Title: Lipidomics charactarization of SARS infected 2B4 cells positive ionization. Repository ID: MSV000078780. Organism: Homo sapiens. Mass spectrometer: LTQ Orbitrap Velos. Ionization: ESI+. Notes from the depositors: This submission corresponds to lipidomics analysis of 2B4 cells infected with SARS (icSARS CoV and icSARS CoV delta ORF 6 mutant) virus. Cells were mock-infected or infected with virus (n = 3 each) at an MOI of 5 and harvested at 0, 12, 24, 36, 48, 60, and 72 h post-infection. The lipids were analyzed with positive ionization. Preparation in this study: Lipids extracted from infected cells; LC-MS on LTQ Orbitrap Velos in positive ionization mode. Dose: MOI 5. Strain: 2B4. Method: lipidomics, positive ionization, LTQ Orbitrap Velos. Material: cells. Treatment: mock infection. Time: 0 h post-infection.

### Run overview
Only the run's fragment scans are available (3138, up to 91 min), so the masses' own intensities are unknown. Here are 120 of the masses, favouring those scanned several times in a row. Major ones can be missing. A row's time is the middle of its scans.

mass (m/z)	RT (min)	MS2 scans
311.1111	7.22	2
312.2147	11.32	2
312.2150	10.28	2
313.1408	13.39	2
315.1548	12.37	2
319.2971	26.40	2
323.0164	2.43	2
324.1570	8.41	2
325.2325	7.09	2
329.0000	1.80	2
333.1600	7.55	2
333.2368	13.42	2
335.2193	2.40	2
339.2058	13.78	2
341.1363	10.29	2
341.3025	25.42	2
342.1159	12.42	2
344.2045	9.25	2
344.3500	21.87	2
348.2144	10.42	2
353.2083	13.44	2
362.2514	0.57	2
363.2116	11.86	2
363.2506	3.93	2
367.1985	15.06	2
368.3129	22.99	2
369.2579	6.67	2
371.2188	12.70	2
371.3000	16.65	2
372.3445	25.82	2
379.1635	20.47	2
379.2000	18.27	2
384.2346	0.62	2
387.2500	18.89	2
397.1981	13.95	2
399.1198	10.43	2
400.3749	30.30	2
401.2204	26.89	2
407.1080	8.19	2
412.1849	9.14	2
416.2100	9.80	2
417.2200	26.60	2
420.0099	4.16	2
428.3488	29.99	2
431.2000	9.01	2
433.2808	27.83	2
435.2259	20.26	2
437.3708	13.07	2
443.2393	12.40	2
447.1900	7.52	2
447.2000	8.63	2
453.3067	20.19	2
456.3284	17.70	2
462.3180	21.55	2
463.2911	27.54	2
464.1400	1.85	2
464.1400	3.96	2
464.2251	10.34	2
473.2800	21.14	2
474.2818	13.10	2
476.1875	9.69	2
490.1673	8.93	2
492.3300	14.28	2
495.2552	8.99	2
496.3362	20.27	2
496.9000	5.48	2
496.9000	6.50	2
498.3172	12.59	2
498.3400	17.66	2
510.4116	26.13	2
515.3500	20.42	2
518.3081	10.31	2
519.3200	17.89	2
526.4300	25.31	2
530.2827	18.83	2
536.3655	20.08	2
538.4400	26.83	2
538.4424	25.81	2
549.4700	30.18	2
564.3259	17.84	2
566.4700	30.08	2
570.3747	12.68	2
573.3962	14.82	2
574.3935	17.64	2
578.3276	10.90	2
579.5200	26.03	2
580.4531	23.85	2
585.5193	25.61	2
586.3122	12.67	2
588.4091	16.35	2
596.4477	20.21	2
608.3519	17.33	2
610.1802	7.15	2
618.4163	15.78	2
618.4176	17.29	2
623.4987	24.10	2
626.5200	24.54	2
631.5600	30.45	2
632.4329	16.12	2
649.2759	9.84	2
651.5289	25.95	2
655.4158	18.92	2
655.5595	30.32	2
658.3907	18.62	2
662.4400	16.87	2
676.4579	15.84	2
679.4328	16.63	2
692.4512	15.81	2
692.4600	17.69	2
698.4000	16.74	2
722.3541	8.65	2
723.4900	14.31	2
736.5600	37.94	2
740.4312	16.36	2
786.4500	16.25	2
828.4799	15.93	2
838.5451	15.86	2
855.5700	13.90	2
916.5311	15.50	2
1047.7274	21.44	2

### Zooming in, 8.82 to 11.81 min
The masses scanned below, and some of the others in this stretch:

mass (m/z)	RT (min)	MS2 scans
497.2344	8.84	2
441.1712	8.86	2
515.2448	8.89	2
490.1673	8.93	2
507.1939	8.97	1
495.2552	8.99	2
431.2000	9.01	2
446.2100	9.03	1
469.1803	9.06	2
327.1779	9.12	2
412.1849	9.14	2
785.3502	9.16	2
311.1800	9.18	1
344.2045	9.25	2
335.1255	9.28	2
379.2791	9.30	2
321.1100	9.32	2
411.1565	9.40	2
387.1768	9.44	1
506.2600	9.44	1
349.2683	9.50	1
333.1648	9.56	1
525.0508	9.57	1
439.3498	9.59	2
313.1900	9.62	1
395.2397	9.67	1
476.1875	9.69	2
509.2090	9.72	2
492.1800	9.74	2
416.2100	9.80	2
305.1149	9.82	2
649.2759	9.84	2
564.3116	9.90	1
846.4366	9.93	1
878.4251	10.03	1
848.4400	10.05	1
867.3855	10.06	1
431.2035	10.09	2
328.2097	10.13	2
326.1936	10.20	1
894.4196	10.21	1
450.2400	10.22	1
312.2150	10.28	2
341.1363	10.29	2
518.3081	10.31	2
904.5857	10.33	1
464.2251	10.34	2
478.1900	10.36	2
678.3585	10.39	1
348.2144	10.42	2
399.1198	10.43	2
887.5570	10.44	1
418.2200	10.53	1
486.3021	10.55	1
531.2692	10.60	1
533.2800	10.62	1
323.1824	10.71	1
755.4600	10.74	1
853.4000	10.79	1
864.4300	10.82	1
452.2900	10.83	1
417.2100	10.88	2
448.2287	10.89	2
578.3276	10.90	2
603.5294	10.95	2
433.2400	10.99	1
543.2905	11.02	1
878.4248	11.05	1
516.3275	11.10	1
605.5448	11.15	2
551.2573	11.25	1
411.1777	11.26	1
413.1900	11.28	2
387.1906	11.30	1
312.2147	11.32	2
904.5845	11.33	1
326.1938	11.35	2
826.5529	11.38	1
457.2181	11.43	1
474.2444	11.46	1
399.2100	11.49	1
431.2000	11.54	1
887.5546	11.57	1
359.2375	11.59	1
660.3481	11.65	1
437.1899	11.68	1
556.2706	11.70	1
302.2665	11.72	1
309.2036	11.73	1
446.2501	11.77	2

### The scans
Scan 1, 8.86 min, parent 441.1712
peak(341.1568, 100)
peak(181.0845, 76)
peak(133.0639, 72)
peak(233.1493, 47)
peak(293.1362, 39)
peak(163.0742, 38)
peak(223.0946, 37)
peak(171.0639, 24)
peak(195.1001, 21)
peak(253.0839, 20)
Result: Tentative composition C21H29O10+. A better scan would help confirm this.
Chance of each structure for C21H28O10 [M+H]+:
- 0.24 Picrodendrin A, COC(CO)=C1CC2(OC1=O)C1OC1C1(O)C3C(=O)OC(C(OC)C21C)C3(O)C(C)C
- 0.76 something else
Peak formulas, by exact mass:
- 133.0639 = C9H9O+
- 163.0742 = C10H11O2+
- 171.0639 = C8H11O4+
- 181.0845 = C10H13O3+
- 195.1001 = C11H15O3+
- 223.0946 = C12H15O4+
- 293.1362 = C16H21O5+
- 341.1568 = C17H25O7+

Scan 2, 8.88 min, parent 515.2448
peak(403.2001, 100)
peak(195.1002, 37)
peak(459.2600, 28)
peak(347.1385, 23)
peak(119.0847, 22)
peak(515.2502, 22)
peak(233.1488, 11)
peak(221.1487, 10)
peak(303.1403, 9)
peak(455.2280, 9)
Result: Fragments with one fitting formula: 119.0847 C9H11+. No formula scored well. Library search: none.

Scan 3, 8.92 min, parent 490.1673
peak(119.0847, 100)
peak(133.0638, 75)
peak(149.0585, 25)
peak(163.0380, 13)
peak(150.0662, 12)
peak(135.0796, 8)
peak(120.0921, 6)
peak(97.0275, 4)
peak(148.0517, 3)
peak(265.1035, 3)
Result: The ion is best explained as C24H28NO10+.
Peak formulas, by exact mass:
- 119.0847 = C9H11+
- 133.0638 = C9H9O+
- 135.0796 = C9H11O+
- 149.0585 = C9H9O2+
- 150.0662 = C9H10O2+•
- 163.0380 = C9H7O3+

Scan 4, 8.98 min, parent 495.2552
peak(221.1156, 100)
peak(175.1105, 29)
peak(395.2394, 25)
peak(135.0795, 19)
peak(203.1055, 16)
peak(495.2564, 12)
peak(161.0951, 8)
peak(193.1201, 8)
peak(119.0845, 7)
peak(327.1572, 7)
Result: Tentative formulas, best first: C26H39O9+ 0.85. Under C26H39O9+: assigned product ions: 395.2394 C22H35O6+, 221.1156 C13H17O3+, 203.1055 C13H15O2+, 193.1201 C12H17O2+, 175.1105 C12H15O+, 161.0951 C11H13O+, 135.0795 C9H11O+, 119.0845 C9H11+. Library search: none.

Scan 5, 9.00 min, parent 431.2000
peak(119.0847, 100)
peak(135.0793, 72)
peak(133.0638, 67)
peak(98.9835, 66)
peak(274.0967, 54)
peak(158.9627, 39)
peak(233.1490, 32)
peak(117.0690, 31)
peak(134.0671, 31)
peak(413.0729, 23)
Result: Fragments with one fitting formula: 119.0847 C9H11+, 117.0690 C9H9+. No formula scored well. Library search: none.

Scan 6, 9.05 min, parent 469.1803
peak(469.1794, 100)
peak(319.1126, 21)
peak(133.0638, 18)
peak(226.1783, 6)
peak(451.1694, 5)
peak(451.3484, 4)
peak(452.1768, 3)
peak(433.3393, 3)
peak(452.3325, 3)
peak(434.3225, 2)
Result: Likely formula C24H30O8 ([M+Na]+, ion C24H30NaO8+).
Peak formulas, by exact mass:
- 133.0638 = C9H9O+
- 319.1126 = C15H20NaO6+
- 451.1694 = C24H28NaO7+ (loss of H2O)
- 452.1768 = C24H29NaO7+•
- 469.1794 = C24H30NaO8+ (precursor)

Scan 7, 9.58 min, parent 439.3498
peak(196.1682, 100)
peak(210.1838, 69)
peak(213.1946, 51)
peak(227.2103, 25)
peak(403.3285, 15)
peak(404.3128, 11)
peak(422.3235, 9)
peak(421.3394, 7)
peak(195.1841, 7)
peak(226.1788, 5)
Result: Composition C25H47N2O4+; not identified further.
Peak formulas, by exact mass:
- 195.1841 = C12H23N2+
- 196.1682 = C12H22NO+
- 210.1838 = C13H24NO+
- 213.1946 = C12H25N2O+
- 226.1788 = C13H24NO2+
- 227.2103 = C13H27N2O+
- 403.3285 = C25H43N2O2+ (loss of 2 H2O)
- 404.3128 = C25H42NO3+ (loss of H2O + NH3)
- 421.3394 = C25H45N2O3+ (loss of H2O)
- 422.3235 = C25H44NO4+ (loss of NH3)

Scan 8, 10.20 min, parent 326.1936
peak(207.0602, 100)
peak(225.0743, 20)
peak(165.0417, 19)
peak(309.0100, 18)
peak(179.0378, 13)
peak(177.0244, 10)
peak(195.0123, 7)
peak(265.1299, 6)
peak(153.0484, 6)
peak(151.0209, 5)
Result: Composition C17H28NO5+; not identified further. A better scan would help confirm this. Some main peaks are unassigned, so the spectrum may be mixed.

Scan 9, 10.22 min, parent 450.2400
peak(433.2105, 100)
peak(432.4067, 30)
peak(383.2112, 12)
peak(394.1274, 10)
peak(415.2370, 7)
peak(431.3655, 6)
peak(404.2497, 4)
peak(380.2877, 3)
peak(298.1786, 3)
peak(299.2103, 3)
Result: Tentative formulas, best first: C23H36N3O4S+ 0.28. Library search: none.

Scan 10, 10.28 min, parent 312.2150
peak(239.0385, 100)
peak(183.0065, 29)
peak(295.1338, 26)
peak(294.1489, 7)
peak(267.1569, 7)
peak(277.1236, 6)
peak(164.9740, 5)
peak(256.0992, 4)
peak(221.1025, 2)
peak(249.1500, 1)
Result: Composition C17H30NO4+; not identified further. A better scan would help confirm this. Some main peaks are unassigned, so the spectrum may be mixed.

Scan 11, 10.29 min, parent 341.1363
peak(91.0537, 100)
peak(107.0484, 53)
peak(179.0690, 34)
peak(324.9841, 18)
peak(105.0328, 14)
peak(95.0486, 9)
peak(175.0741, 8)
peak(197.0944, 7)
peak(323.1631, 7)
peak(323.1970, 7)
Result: Likely formula C20H20O5 ([M+H]+, ion C20H21O5+).
Peak formulas, by exact mass:
- 91.0537 = C7H7+
- 95.0486 = C6H7O+
- 105.0328 = C7H5O+
- 107.0484 = C7H7O+
- 175.0741 = C11H11O2+
- 179.0690 = C10H11O3+
- 197.0944 = C14H13O+

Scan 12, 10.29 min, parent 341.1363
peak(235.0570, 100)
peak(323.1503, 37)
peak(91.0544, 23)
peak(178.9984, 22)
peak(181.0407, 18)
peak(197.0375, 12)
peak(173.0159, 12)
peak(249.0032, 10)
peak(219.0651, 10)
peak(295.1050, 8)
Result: Tentative composition C20H21O5+. A better scan would help confirm this. Some main peaks are unassigned, so the spectrum may be mixed.

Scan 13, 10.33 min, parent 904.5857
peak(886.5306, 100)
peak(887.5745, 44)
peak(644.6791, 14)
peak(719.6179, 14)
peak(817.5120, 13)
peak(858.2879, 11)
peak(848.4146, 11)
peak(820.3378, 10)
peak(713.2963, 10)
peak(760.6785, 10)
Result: Tentative composition C47H87NO13P+. A better scan would help confirm this. Some main peaks are unassigned, so the spectrum may be mixed.

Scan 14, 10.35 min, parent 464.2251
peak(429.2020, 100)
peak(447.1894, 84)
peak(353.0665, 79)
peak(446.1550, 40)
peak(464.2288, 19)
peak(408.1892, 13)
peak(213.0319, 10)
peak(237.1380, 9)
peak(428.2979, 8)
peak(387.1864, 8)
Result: Tentative composition C24H34NO8+. Another ion of the same compound would help confirm this. Some main peaks are unassigned, so the spectrum may be mixed.

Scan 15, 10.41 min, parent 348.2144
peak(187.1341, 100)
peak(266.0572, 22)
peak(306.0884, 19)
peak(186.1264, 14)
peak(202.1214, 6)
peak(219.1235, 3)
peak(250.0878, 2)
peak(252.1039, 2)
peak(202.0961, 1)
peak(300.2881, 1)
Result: Tentative composition C20H30NO4+. A better scan would help confirm this.
Peak formulas, by exact mass:
- 186.1264 = C13H16N+
- 187.1341 = C13H17N+•
- 202.1214 = C13H16NO+

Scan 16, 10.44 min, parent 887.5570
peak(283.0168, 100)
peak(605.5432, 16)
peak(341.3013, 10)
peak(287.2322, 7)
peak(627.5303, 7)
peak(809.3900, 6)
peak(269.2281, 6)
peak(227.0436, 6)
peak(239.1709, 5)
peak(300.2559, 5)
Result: Likely formula C45H85O13P ([M+Na]+, ion C45H85NaO13P+).
Peak formulas, by exact mass:
- 227.0436 = C8H13NaO4P+
- 283.0168 = C6H13NaO9P+
- 287.2322 = C18H32NaO+
- 341.3013 = C21H41O3+

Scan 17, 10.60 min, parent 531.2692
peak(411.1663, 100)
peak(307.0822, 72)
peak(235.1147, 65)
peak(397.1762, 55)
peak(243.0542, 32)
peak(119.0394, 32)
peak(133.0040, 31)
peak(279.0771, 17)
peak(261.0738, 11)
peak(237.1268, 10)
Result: Tentative composition C33H39O6+. Another ion of the same compound would help confirm this. Some main peaks are unassigned, so the spectrum may be mixed.

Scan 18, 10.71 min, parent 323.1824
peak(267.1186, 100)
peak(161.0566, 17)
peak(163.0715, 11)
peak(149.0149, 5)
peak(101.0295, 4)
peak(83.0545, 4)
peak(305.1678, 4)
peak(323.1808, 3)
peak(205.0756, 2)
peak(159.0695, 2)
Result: Tentative composition C18H27O5+. A better scan would help confirm this. Some main peaks are unassigned, so the spectrum may be mixed.

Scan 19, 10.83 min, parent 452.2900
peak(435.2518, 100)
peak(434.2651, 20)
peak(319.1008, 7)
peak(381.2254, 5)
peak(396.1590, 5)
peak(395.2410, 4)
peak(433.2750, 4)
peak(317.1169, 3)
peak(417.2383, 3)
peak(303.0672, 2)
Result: Tentative composition C27H38N3O3+. A better scan would help confirm this.

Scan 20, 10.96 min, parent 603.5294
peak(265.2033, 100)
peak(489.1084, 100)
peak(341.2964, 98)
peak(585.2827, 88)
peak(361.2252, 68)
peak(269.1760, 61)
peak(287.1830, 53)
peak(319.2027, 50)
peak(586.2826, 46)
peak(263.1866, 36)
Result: Composition C39H71O4+; not identified further. A better scan would help confirm this. Some main peaks are unassigned, so the spectrum may be mixed.

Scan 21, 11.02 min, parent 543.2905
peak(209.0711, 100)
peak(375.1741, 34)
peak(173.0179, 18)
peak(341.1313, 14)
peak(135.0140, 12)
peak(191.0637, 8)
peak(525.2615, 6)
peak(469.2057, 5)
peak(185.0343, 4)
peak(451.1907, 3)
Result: Tentative composition C31H43O8+. A better scan would help confirm this. Some main peaks are unassigned, so the spectrum may be mixed.

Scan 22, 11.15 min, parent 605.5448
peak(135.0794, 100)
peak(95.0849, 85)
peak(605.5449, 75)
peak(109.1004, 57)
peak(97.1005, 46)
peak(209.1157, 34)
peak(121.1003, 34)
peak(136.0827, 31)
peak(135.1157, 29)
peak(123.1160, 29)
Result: Composition C39H73O4+; not identified further.
Peak formulas, by exact mass:
- 95.0849 = C7H11+
- 97.1005 = C7H13+
- 109.1004 = C8H13+
- 121.1003 = C9H13+
- 123.1160 = C9H15+
- 135.0794 = C9H11O+
- 135.1157 = C10H15+
- 209.1157 = C12H17O3+
- 605.5449 = C39H73O4+ (precursor)

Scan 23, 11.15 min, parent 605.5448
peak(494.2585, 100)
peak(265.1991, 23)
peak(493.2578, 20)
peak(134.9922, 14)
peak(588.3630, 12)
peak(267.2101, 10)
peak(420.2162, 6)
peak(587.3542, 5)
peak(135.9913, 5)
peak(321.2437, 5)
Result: Tentative composition C39H73O4+. A better scan would help confirm this. Some main peaks are unassigned, so the spectrum may be mixed.

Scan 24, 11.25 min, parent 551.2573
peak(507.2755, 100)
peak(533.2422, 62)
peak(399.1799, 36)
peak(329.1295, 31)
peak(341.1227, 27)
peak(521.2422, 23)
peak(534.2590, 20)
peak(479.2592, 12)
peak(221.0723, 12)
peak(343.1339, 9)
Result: Tentative composition C30H40NaO8+.

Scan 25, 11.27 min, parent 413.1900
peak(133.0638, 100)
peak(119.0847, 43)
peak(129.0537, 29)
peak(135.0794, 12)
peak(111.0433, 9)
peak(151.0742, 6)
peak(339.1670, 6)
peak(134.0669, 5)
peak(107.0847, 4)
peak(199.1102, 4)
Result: Tentative composition C22H30NaO6+. A better scan would help confirm this.
Peak formulas, by exact mass:
- 111.0433 = C6H7O2+
- 119.0847 = C9H11+
- 129.0537 = C6H9O3+
- 133.0638 = C9H9O+
- 135.0794 = C9H11O+
- 151.0742 = C9H11O2+

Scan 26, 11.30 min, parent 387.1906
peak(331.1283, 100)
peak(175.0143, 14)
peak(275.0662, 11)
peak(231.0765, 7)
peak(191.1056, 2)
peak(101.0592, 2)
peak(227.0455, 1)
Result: Neutral losses: C4H8 to 331.1283. Tentative formulas, best first: C19H32O6P+ 0.53; C24H28NaO3+ 0.08. If right, neutral C19H31O6P, [M+H]+. Under C19H32O6P+: assigned ions: 331.1283 C15H24O6P+, 275.0662 C11H16O6P+, 231.0765 C10H16O4P+, 175.0143 C6H8O4P+. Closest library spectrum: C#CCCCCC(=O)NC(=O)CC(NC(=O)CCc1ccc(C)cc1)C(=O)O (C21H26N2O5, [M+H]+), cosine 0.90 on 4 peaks; too weak to name it.

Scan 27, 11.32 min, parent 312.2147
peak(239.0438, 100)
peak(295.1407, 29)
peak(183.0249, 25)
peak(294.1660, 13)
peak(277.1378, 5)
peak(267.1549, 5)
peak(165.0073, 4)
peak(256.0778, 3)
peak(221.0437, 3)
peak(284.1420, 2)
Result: Composition C17H30NO4+; not identified further. A better scan would help confirm this. Some main peaks are unassigned, so the spectrum may be mixed.

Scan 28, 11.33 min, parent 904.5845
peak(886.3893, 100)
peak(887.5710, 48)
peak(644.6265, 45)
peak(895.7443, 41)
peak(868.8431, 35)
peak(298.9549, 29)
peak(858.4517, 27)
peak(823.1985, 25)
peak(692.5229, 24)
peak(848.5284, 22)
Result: Tentative composition C47H87NO13P+. A better scan would help confirm this.

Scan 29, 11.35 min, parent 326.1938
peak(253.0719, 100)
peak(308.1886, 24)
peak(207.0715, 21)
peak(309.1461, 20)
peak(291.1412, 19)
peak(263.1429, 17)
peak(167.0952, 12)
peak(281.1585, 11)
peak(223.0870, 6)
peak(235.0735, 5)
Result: Composition C17H28NO5+; not identified further. A better scan would help confirm this. Some main peaks are unassigned, so the spectrum may be mixed.

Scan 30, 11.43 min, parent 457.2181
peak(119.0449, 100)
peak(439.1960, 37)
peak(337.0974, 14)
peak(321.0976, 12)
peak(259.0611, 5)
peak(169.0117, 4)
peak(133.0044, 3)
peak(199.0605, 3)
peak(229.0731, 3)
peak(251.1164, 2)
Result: Tentative composition C26H33O7+. Another ion of the same compound would help confirm this. Some main peaks are unassigned, so the spectrum may be mixed.

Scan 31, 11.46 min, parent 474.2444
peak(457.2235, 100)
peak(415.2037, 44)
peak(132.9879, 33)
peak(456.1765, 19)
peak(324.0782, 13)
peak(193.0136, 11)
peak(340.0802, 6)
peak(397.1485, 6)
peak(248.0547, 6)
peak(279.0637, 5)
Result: Tentative composition C26H36NO7+. A better scan would help confirm this.

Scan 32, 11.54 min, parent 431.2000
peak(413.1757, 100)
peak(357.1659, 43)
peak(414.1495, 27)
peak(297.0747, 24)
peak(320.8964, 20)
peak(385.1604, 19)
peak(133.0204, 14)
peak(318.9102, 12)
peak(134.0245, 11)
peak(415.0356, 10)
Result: Tentative composition C22H32NaO7+. A better scan would help confirm this. Some main peaks are unassigned, so the spectrum may be mixed.

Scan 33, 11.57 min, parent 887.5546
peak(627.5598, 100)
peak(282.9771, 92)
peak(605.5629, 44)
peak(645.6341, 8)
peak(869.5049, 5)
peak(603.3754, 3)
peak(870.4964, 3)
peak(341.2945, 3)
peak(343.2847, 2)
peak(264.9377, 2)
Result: Likely formula C47H83O13P ([M+H]+, ion C47H84O13P+). A better scan would help confirm this.
Peak formulas, by exact mass:
- 605.5629 = C43H73O+

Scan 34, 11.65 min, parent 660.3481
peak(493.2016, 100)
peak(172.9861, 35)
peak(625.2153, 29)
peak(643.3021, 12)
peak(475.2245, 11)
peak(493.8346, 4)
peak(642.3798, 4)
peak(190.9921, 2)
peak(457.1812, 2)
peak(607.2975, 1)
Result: Composition C39H50NO8+; not identified further. A better scan would help confirm this. Some main peaks are unassigned, so the spectrum may be mixed.

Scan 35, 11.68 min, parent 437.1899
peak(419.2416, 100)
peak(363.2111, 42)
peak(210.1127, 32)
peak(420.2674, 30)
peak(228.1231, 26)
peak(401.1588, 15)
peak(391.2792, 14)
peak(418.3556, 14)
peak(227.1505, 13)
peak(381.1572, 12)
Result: Tentative composition C24H30NaO6+. A better scan would help confirm this. Some main peaks are unassigned, so the spectrum may be mixed.

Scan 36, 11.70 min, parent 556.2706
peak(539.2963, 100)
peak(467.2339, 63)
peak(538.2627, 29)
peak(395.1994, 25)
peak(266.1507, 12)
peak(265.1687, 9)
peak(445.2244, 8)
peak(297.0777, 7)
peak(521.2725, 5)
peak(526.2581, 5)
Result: Tentative composition C27H42NO11+. A better scan would help confirm this. Some main peaks are unassigned, so the spectrum may be mixed.

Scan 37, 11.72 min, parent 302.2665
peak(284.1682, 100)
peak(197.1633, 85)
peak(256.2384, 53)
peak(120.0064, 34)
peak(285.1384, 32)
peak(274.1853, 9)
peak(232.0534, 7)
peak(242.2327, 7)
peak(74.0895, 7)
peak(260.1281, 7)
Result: Tentative composition C17H36NO3+. A better scan would help confirm this. Some main peaks are unassigned, so the spectrum may be mixed.

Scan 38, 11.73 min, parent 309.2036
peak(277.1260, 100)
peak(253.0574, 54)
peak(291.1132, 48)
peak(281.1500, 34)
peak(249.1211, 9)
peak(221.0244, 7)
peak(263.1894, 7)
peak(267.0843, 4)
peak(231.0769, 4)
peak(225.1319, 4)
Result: Composition C18H29O4+; not identified further. A better scan would help confirm this. Some main peaks are unassigned, so the spectrum may be mixed.

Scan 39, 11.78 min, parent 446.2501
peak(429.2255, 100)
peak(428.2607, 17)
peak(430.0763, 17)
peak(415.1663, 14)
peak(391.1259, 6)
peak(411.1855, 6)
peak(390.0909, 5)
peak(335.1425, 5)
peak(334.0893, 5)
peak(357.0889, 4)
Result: Likely formula C25H32O6 ([M+NH4]+, ion C25H36NO6+). A better scan would help confirm this.
Peak formulas, by exact mass:
- 429.2255 = C25H33O6+ (loss of NH3)

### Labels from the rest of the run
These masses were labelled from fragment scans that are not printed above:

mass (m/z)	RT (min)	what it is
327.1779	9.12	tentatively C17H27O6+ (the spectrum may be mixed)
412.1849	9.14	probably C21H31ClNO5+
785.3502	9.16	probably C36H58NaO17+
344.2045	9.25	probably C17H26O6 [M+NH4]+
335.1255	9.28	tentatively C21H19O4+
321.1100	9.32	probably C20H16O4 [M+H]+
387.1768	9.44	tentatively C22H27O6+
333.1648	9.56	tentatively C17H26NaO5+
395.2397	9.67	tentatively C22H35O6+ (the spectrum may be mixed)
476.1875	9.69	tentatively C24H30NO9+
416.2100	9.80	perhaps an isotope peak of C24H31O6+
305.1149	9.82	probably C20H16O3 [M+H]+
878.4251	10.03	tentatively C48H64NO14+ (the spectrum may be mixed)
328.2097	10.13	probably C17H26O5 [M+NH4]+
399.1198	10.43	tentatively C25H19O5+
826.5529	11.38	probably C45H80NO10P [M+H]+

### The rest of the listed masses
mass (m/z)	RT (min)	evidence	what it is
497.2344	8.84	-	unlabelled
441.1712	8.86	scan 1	tentatively C21H29O10+
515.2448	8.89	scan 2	unlabelled
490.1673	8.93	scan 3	C24H28NO10+
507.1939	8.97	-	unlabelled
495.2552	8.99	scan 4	unlabelled
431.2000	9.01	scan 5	unlabelled
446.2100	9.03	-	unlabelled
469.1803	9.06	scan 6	probably C24H30O8 [M+Na]+
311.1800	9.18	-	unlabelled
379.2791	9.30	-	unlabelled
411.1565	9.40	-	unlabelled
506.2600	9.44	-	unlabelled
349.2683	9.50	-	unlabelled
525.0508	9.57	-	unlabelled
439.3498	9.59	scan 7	C25H47N2O4+
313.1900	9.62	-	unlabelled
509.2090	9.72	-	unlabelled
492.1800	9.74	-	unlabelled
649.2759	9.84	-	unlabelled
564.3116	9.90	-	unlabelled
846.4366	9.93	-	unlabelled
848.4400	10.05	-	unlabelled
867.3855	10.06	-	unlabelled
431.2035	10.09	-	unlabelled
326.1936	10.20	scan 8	probably C17H28NO5+ (the spectrum may be mixed)
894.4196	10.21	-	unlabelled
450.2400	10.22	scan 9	unlabelled
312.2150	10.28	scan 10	probably C17H30NO4+ (the spectrum may be mixed)
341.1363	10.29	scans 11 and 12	probably C20H20O5 [M+H]+
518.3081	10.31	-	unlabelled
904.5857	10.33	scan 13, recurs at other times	tentatively C47H87NO13P+ (the spectrum may be mixed) (perhaps background, or a peak's tail)
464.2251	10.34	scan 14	tentatively C24H34NO8+ (the spectrum may be mixed)
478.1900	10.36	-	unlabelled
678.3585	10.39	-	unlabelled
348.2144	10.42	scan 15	tentatively C20H30NO4+
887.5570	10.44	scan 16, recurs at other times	probably C45H85O13P [M+Na]+ (perhaps background, or a peak's tail)
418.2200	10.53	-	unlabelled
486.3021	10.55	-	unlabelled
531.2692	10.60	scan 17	tentatively C33H39O6+ (the spectrum may be mixed)
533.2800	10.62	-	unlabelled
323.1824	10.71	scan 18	tentatively C18H27O5+ (the spectrum may be mixed)
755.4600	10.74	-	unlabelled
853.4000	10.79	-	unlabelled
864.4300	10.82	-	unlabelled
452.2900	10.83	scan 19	tentatively C27H38N3O3+
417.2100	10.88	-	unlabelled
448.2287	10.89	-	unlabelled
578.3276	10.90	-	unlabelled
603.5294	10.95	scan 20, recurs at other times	probably C39H71O4+ (the spectrum may be mixed) (perhaps background, or a peak's tail)
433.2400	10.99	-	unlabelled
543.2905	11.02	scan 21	tentatively C31H43O8+ (the spectrum may be mixed)
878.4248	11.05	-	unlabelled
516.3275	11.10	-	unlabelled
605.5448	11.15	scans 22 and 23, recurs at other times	C39H73O4+ (perhaps background, or a peak's tail)
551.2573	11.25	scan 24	tentatively C30H40NaO8+
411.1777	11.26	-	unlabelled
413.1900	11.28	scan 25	tentatively C22H30NaO6+
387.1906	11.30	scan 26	unlabelled
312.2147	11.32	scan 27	probably C17H30NO4+ (the spectrum may be mixed)
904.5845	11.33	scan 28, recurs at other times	tentatively C47H87NO13P+ (perhaps background, or a peak's tail)
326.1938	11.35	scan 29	probably C17H28NO5+ (the spectrum may be mixed)
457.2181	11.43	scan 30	tentatively C26H33O7+ (the spectrum may be mixed)
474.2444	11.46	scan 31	tentatively C26H36NO7+
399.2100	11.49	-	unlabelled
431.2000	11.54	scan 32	tentatively C22H32NaO7+ (the spectrum may be mixed)
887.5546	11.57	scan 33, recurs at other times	probably C47H83O13P [M+H]+ (perhaps background, or a peak's tail)
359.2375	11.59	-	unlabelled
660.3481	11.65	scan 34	probably C39H50NO8+ (the spectrum may be mixed)
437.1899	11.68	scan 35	tentatively C24H30NaO6+ (the spectrum may be mixed)
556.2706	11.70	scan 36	tentatively C27H42NO11+ (the spectrum may be mixed)
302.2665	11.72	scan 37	tentatively C17H36NO3+ (the spectrum may be mixed)
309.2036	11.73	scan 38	probably C18H29O4+ (the spectrum may be mixed)
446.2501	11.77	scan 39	probably C25H32O6 [M+NH4]+